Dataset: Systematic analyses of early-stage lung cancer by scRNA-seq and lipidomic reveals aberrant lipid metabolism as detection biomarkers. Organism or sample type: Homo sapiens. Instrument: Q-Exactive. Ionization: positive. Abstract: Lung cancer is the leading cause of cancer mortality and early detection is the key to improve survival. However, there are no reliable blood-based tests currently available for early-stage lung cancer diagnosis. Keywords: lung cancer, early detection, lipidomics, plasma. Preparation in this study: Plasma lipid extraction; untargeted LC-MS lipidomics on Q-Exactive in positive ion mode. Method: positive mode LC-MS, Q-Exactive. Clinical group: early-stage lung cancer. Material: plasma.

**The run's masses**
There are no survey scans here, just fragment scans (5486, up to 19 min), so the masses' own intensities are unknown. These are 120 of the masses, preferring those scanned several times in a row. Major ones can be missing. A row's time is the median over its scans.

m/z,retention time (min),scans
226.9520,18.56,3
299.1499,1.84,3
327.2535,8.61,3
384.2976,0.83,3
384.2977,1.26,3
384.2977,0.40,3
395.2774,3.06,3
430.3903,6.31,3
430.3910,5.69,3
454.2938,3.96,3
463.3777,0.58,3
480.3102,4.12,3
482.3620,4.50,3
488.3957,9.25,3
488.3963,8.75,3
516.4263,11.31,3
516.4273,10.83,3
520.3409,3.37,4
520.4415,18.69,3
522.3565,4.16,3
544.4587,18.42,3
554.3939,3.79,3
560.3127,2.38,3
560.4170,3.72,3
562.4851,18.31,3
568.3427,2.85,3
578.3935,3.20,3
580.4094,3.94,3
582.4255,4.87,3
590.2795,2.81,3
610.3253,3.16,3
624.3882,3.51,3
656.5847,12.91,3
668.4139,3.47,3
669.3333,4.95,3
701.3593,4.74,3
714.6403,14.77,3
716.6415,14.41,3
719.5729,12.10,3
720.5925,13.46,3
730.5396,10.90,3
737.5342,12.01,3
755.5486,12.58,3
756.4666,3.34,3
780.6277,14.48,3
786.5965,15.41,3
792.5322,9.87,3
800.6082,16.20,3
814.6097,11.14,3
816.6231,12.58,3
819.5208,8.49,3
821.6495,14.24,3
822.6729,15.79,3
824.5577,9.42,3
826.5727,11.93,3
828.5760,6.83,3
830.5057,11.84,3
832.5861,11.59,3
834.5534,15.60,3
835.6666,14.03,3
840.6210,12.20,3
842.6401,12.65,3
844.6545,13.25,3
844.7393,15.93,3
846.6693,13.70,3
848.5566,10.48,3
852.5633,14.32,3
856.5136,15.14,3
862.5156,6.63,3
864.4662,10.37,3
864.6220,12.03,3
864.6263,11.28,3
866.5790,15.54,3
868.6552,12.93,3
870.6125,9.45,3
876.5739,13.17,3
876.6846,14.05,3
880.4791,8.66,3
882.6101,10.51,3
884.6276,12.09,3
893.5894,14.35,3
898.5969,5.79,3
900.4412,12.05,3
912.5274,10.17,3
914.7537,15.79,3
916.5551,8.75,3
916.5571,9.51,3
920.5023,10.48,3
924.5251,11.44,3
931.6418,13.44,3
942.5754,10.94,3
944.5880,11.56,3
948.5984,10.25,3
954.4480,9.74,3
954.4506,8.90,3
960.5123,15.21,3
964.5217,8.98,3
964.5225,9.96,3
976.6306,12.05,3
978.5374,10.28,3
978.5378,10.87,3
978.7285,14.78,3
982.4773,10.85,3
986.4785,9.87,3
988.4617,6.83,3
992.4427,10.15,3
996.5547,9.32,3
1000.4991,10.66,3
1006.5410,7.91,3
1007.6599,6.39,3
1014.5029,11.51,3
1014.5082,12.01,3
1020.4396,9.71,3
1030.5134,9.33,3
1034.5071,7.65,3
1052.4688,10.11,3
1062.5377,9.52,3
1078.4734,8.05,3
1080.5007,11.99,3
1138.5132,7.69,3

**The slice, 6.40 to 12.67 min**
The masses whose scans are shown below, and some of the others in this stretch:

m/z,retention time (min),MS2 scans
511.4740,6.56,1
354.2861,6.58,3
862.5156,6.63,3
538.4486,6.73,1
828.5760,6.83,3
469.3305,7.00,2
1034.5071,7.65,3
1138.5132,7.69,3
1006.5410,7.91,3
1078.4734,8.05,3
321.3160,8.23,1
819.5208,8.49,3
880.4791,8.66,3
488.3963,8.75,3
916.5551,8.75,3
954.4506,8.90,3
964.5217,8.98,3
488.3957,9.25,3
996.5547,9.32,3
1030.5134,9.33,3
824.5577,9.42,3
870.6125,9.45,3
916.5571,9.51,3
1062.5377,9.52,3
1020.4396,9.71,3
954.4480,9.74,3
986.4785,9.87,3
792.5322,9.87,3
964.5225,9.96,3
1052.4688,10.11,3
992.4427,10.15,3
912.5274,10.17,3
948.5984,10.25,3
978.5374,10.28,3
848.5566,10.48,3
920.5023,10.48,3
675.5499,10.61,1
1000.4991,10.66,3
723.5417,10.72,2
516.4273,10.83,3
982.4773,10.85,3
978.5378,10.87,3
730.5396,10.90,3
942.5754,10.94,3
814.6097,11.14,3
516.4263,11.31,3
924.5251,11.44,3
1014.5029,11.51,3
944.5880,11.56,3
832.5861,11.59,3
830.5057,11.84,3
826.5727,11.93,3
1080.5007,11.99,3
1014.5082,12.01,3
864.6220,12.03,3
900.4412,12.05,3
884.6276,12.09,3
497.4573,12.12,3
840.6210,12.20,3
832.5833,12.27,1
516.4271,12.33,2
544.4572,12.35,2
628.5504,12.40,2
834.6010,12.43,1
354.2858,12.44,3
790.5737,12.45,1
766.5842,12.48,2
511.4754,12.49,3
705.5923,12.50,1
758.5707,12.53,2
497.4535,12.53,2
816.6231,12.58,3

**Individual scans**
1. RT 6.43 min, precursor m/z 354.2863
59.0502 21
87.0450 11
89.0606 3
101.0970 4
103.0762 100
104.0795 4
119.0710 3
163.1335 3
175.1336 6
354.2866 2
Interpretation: Likely formula C17H36O6 ([M+NH4]+, ion C17H40NO6+). Likely class: Organooxygen compounds.
Possible structures for C17H36O6 [M+NH4]+ (probability): CCCCOCCOCCOCOCCOCCOCCCC: 0.42 | something else: 0.58
Peaks: 59.0502 = C3H7O+ | 87.0450 = C4H7O2+ | 103.0762 = C5H11O2+ | 175.1336 = C9H19O3+ | 354.2866 = C17H40NO6+ precursor

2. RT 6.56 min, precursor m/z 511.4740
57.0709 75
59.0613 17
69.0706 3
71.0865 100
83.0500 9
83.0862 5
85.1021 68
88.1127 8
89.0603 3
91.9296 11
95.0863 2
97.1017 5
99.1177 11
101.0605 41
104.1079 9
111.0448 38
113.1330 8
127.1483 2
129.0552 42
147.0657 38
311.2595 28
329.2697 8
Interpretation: Composition C32H63O4+; not identified further. Likely class: Fatty Acyls.
Peaks: 57.0709 = C4H9+ | 71.0865 = C5H11+ | 83.0500 = C5H7O+ | 83.0862 = C6H11+ | 85.1021 = C6H13+ | 97.1017 = C7H13+ | 99.1177 = C7H15+ | 101.0605 = C5H9O2+ | 111.0448 = C6H7O2+ | 113.1330 = C8H17+ | 129.0552 = C6H9O3+ | 147.0657 = C6H11O4+ | 311.2595 = C19H35O3+ | 329.2697 = C19H37O4+

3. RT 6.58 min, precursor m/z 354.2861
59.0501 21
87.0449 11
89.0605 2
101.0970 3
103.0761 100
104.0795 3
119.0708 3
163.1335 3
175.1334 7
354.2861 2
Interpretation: Likely formula C17H36O6 ([M+NH4]+, ion C17H40NO6+).
Possible structures for C17H36O6 [M+NH4]+ (probability): CCCCOCCOCCOCOCCOCCOCCCC: 0.42 | something else: 0.58
Peaks: 59.0501 = C3H7O+ | 87.0449 = C4H7O2+ | 103.0761 = C5H11O2+ | 175.1334 = C9H19O3+ | 354.2861 = C17H40NO6+ precursor

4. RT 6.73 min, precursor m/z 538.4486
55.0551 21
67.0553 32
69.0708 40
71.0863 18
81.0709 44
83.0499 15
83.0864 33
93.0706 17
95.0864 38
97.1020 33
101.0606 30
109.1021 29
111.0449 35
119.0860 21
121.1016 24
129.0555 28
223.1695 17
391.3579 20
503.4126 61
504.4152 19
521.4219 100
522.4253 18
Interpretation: Tentative composition C32H60NO5+.
Peaks: 55.0551 = C4H7+ | 67.0553 = C5H7+ | 69.0708 = C5H9+ | 71.0863 = C5H11+ | 81.0709 = C6H9+ | 83.0499 = C5H7O+ | 83.0864 = C6H11+ | 93.0706 = C7H9+ | 95.0864 = C7H11+ | 97.1020 = C7H13+ | 101.0606 = C5H9O2+ | 109.1021 = C8H13+ | 111.0449 = C6H7O2+ | 119.0860 = C9H11+ | 121.1016 = C9H13+ | 129.0555 = C6H9O3+ | 223.1695 = C14H23O2+ | 391.3579 = C26H47O2+ | 503.4126 = C32H55O4+ (loss of H2O + NH3) | 521.4219 = C32H57O5+ (loss of NH3)

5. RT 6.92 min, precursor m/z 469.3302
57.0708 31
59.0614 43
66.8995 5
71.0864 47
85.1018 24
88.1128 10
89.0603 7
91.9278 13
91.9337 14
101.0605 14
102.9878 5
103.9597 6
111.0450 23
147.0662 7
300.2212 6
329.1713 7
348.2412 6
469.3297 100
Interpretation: Composition C28H46NaO4+; not identified further. This ion alone may not settle the call.
Peaks: 57.0708 = C4H9+ | 71.0864 = C5H11+ | 85.1018 = C6H13+ | 101.0605 = C5H9O2+ | 111.0450 = C6H7O2+ | 147.0662 = C6H11O4+ | 469.3297 = C28H46NaO4+ precursor

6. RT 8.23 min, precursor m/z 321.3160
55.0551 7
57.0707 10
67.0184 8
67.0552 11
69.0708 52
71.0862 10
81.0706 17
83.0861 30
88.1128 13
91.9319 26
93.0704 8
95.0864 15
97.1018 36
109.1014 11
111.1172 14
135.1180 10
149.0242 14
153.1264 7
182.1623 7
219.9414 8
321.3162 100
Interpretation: Composition C22H41O+; not identified further. May be an in-source fragment.
Peaks: 55.0551 = C4H7+ | 57.0707 = C4H9+ | 67.0184 = C4H3O+ | 67.0552 = C5H7+ | 69.0708 = C5H9+ | 71.0862 = C5H11+ | 81.0706 = C6H9+ | 83.0861 = C6H11+ | 93.0704 = C7H9+ | 95.0864 = C7H11+ | 97.1018 = C7H13+ | 109.1014 = C8H13+ | 111.1172 = C8H15+ | 135.1180 = C10H15+ | 321.3162 = C22H41O+ precursor

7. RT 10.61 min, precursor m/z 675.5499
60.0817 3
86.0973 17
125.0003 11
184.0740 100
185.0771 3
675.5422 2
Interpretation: Tentative composition C37H76N2O6P+. A better scan would help confirm this.
Peaks: 86.0973 = C5H12N+ | 675.5422 = C37H76N2O6P+ precursor

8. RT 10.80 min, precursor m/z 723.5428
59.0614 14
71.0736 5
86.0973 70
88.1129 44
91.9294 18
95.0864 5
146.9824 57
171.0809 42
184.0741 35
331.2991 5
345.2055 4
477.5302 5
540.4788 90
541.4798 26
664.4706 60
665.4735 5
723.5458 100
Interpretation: Likely formula C39H77N2O6P ([M+Na]+, ion C39H77N2NaO6P+). Likely class: Sphingolipids.
Peaks: 59.0614 = C2H7N2+ | 86.0973 = C5H12N+ | 88.1129 = C5H14N+ | 95.0864 = C7H11+ | 146.9824 = C2H5NaO4P+ | 171.0809 = C12H11O+ | 664.4706 = C36H68NNaO6P+ (loss of C3H9N) | 723.5458 = C39H77N2NaO6P+ precursor

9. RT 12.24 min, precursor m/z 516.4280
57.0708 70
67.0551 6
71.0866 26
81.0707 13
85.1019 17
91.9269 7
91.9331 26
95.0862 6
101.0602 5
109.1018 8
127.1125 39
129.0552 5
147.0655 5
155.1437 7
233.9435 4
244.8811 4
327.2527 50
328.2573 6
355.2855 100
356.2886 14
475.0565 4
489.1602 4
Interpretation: Likely formula C29H54O6 ([M+NH4]+, ion C29H58NO6+).
Peaks: 57.0708 = C4H9+ | 67.0551 = C5H7+ | 71.0866 = C5H11+ | 81.0707 = C6H9+ | 85.1019 = C6H13+ | 95.0862 = C7H11+ | 101.0602 = C5H9O2+ | 109.1018 = C8H13+ | 127.1125 = C8H15O+ | 129.0552 = C6H9O3+ | 147.0655 = C6H11O4+ | 155.1437 = C10H19O+ | 355.2855 = C21H39O4+

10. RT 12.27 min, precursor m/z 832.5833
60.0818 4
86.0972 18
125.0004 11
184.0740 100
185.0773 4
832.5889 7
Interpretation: Level 3: PC 40:7 | C48H82NO8P | [M+H]+.
Peaks: 86.0972 = C5H12N+ | 125.0004 = C2H6O4P+ | 832.5889 = C48H83NO8P+ precursor

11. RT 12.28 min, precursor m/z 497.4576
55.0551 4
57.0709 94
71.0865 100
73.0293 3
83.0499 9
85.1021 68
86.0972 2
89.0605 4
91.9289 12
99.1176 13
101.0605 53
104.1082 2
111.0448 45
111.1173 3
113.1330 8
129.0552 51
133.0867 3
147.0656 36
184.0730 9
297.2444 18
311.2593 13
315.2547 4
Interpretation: Composition C31H61O4+; not identified further. Likely class: Fatty Acyls.
Peaks: 55.0551 = C4H7+ | 57.0709 = C4H9+ | 71.0865 = C5H11+ | 83.0499 = C5H7O+ | 85.1021 = C6H13+ | 99.1176 = C7H15+ | 101.0605 = C5H9O2+ | 111.0448 = C6H7O2+ | 113.1330 = C8H17+ | 129.0552 = C6H9O3+ | 147.0656 = C6H11O4+ | 297.2444 = C18H33O3+ | 311.2593 = C19H35O3+ | 315.2547 = C18H35O4+

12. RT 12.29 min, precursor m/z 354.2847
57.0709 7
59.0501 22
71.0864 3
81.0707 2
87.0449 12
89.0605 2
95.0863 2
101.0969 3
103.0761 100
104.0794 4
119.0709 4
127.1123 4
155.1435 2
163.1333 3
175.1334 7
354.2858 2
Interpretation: Likely formula C17H36O6 ([M+NH4]+, ion C17H40NO6+).
Possible structures for C17H36O6 [M+NH4]+ (probability): CCCCOCCOCCOCOCCOCCOCCCC: 0.42 | something else: 0.58
Peaks: 57.0709 = C4H9+ | 59.0501 = C3H7O+ | 87.0449 = C4H7O2+ | 103.0761 = C5H11O2+ | 175.1334 = C9H19O3+ | 354.2858 = C17H40NO6+ precursor

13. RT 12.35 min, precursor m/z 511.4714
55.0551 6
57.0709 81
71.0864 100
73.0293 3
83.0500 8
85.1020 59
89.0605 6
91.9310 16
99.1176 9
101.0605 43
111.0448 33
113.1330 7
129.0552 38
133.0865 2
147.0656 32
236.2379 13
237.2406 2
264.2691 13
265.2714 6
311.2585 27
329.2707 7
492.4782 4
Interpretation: Composition C32H63O4+; not identified further. Likely class: Fatty Acyls.
Peaks: 55.0551 = C4H7+ | 57.0709 = C4H9+ | 71.0864 = C5H11+ | 83.0500 = C5H7O+ | 85.1020 = C6H13+ | 99.1176 = C7H15+ | 101.0605 = C5H9O2+ | 111.0448 = C6H7O2+ | 113.1330 = C8H17+ | 129.0552 = C6H9O3+ | 147.0656 = C6H11O4+ | 311.2585 = C19H35O3+ | 329.2707 = C19H37O4+

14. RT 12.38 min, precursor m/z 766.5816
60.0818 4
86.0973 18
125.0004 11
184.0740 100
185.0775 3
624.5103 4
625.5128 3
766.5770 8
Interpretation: Composition C44H81NO7P+; not identified further. Likely class: Glycerophospholipids.
Peaks: 86.0973 = C5H12N+ | 125.0004 = C2H6O4P+ | 766.5770 = C44H81NO7P+ precursor

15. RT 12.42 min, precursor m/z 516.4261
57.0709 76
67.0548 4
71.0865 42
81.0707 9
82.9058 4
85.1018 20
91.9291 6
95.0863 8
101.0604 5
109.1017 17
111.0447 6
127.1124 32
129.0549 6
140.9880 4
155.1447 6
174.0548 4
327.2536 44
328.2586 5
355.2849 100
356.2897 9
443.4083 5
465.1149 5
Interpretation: Likely formula C29H54O6 ([M+NH4]+, ion C29H58NO6+). Likely class: Glycerolipids.
Peaks: 57.0709 = C4H9+ | 67.0548 = C5H7+ | 71.0865 = C5H11+ | 81.0707 = C6H9+ | 85.1018 = C6H13+ | 95.0863 = C7H11+ | 101.0604 = C5H9O2+ | 109.1017 = C8H13+ | 111.0447 = C6H7O2+ | 127.1124 = C8H15O+ | 129.0549 = C6H9O3+ | 155.1447 = C10H19O+ | 327.2536 = C19H35O4+ | 355.2849 = C21H39O4+

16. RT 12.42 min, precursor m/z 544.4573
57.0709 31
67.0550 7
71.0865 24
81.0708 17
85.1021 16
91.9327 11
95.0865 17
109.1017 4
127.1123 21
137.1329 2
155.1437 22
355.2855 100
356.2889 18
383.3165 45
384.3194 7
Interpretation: Likely formula C31H58O6 ([M+NH4]+, ion C31H62NO6+). Likely class: Glycerolipids.
Peaks: 57.0709 = C4H9+ | 67.0550 = C5H7+ | 71.0865 = C5H11+ | 81.0708 = C6H9+ | 85.1021 = C6H13+ | 95.0865 = C7H11+ | 127.1123 = C8H15O+ | 155.1437 = C10H19O+ | 355.2855 = C21H39O4+ | 383.3165 = C23H43O4+

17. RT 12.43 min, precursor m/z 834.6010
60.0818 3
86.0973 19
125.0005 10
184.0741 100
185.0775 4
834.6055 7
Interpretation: PC 40:6, C48H84NO8P, [M+H]+; phosphatidylcholine by its class-specific fragments. Sum composition; the individual chains are not resolved.
Peaks: 86.0973 = C5H12N+ | 125.0005 = C2H6O4P+ | 834.6055 = C48H85NO8P+ precursor

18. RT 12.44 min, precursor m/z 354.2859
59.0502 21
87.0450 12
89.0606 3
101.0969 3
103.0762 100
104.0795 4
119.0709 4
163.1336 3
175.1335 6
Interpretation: Likely formula C17H36O6 ([M+NH4]+, ion C17H40NO6+). Likely class: Organooxygen compounds.
Possible structures for C17H36O6 [M+NH4]+ (probability): CCCCOCCOCCOCOCCOCCOCCCC: 0.42 | something else: 0.58
Peaks: 59.0502 = C3H7O+ | 87.0450 = C4H7O2+ | 103.0762 = C5H11O2+ | 175.1335 = C9H19O3+

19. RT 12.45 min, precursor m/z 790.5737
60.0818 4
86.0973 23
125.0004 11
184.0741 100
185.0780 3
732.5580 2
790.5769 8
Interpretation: Level 3: PC O-38:7 | C46H80NO7P | [M+H]+.
Peaks: 86.0973 = C5H12N+ | 125.0004 = C2H6O4P+ | 790.5769 = C46H81NO7P+ precursor

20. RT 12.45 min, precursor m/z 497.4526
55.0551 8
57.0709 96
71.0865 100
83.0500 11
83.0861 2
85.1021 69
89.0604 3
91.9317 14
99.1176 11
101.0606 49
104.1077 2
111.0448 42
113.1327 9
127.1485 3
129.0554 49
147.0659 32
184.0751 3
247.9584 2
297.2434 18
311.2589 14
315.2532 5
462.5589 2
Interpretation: Composition C31H61O4+; not identified further. Likely class: Fatty Acyls.
Peaks: 55.0551 = C4H7+ | 57.0709 = C4H9+ | 71.0865 = C5H11+ | 83.0500 = C5H7O+ | 85.1021 = C6H13+ | 99.1176 = C7H15+ | 101.0606 = C5H9O2+ | 111.0448 = C6H7O2+ | 113.1327 = C8H17+ | 129.0554 = C6H9O3+ | 147.0659 = C6H11O4+ | 297.2434 = C18H33O3+ | 311.2589 = C19H35O3+ | 315.2532 = C18H35O4+

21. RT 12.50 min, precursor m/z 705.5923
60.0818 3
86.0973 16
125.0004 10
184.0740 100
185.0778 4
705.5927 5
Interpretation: Level 3: SM 34:0;O2 | C39H81N2O6P | [M+H]+.
Peaks: 86.0973 = C5H12N+ | 125.0004 = C2H6O4P+ | 705.5927 = C39H82N2O6P+ precursor

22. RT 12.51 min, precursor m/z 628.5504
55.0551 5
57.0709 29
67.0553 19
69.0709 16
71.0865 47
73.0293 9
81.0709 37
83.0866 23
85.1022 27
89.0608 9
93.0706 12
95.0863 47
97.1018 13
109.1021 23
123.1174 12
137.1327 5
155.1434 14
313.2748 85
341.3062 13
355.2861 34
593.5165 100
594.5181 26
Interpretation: Tentative composition C37H74NO6+.
Peaks: 55.0551 = C4H7+ | 57.0709 = C4H9+ | 67.0553 = C5H7+ | 69.0709 = C5H9+ | 71.0865 = C5H11+ | 73.0293 = C3H5O2+ | 81.0709 = C6H9+ | 83.0866 = C6H11+ | 85.1022 = C6H13+ | 93.0706 = C7H9+ | 95.0863 = C7H11+ | 97.1018 = C7H13+ | 109.1021 = C8H13+ | 123.1174 = C9H15+ | 137.1327 = C10H17+ | 155.1434 = C10H19O+ | 313.2748 = C19H37O3+ | 341.3062 = C21H41O3+ | 355.2861 = C21H39O4+ | 593.5165 = C37H69O5+ (loss of H2O + NH3)

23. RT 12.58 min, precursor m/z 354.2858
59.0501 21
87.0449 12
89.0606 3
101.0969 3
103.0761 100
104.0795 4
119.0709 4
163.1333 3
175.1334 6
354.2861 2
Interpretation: Likely formula C17H36O6 ([M+NH4]+, ion C17H40NO6+). Likely class: Organooxygen compounds.
Possible structures for C17H36O6 [M+NH4]+ (probability): CCCCOCCOCCOCOCCOCCOCCCC: 0.42 | something else: 0.58
Peaks: 59.0501 = C3H7O+ | 87.0449 = C4H7O2+ | 103.0761 = C5H11O2+ | 175.1334 = C9H19O3+ | 354.2861 = C17H40NO6+ precursor

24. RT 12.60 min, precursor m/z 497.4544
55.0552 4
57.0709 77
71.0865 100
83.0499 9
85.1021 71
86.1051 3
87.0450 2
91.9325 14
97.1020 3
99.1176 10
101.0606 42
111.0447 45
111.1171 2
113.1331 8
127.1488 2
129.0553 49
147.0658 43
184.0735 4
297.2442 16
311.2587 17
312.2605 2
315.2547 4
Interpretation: Composition C31H61O4+; not identified further. Likely class: Fatty Acyls.
Peaks: 57.0709 = C4H9+ | 71.0865 = C5H11+ | 83.0499 = C5H7O+ | 85.1021 = C6H13+ | 99.1176 = C7H15+ | 101.0606 = C5H9O2+ | 111.0447 = C6H7O2+ | 113.1331 = C8H17+ | 129.0553 = C6H9O3+ | 147.0658 = C6H11O4+ | 297.2442 = C18H33O3+ | 311.2587 = C19H35O3+

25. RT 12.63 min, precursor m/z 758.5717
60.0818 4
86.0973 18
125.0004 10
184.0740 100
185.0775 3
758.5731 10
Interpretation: [M+H]+ of PC 34:2, C42H80NO8P (rule-based lipid annotation).
Peaks: 86.0973 = C5H12N+ | 125.0004 = C2H6O4P+ | 758.5731 = C42H81NO8P+ precursor

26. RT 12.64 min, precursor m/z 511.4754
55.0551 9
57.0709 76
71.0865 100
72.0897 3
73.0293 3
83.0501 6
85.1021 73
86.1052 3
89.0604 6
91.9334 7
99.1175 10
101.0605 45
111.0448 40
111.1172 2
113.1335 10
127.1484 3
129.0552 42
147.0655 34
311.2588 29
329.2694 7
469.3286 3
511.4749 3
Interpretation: Composition C32H63O4+; not identified further. Likely class: Fatty Acyls.
Peaks: 55.0551 = C4H7+ | 57.0709 = C4H9+ | 71.0865 = C5H11+ | 83.0501 = C5H7O+ | 85.1021 = C6H13+ | 99.1175 = C7H15+ | 101.0605 = C5H9O2+ | 111.0448 = C6H7O2+ | 113.1335 = C8H17+ | 129.0552 = C6H9O3+ | 147.0655 = C6H11O4+ | 311.2588 = C19H35O3+ | 329.2694 = C19H37O4+ | 511.4749 = C32H63O4+ precursor

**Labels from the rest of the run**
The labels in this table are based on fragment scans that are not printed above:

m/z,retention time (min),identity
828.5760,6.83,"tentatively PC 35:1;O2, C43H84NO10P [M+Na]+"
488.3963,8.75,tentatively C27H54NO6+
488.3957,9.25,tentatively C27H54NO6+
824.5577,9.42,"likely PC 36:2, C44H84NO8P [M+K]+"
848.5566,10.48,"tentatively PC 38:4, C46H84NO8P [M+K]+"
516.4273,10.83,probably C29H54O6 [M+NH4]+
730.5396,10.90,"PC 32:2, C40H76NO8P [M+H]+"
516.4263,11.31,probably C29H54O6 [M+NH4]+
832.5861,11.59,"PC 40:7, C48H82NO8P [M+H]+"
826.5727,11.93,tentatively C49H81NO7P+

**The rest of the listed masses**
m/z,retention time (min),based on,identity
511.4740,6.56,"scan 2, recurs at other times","C32H63O4+ (perhaps background, or a peak's tail)"
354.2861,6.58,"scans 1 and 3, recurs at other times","probably C17H36O6 [M+NH4]+ (perhaps background, or a peak's tail)"
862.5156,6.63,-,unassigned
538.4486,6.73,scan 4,tentatively C32H60NO5+
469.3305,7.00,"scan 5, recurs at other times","probably C28H46NaO4+ (perhaps background, or a peak's tail)"
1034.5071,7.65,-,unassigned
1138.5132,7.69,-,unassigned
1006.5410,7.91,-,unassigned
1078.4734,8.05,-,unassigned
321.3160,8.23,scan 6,C22H41O+
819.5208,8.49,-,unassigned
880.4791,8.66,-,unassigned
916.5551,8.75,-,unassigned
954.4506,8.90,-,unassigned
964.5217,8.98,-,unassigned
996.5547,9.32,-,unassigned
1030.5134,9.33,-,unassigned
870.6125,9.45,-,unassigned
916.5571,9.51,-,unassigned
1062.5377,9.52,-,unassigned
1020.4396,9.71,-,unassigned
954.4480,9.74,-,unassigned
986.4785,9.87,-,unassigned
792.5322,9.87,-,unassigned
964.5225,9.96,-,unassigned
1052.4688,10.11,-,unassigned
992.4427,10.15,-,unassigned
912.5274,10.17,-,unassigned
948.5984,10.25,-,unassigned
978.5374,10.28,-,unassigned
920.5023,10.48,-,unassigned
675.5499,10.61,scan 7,tentatively C37H76N2O6P+
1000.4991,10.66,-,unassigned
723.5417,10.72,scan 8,probably C39H77N2O6P [M+Na]+
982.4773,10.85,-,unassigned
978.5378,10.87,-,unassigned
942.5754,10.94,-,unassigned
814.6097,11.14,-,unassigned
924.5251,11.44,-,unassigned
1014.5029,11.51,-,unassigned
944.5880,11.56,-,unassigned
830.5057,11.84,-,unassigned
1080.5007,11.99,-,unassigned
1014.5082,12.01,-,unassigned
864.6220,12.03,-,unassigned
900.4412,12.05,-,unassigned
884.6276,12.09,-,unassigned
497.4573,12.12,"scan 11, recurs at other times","C31H61O4+ (perhaps background, or a peak's tail)"
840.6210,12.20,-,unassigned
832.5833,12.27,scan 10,"PC 40:7, C48H82NO8P [M+H]+"
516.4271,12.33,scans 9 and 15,probably C29H54O6 [M+NH4]+
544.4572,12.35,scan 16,probably C31H58O6 [M+NH4]+
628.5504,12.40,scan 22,tentatively C37H74NO6+
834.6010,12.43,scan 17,"PC 40:6, C48H84NO8P [M+H]+"
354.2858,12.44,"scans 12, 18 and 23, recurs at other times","probably C17H36O6 [M+NH4]+ (perhaps background, or a peak's tail)"
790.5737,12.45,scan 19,"PC O-38:7, C46H80NO7P [M+H]+"
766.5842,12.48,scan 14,C44H81NO7P+
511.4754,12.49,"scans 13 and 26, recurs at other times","C32H63O4+ (perhaps background, or a peak's tail)"
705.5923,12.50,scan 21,"SM 34:0;O2, C39H81N2O6P [M+H]+"
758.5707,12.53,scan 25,"PC 34:2, C42H80NO8P [M+H]+"
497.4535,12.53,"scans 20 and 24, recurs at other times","C31H61O4+ (perhaps background, or a peak's tail)"
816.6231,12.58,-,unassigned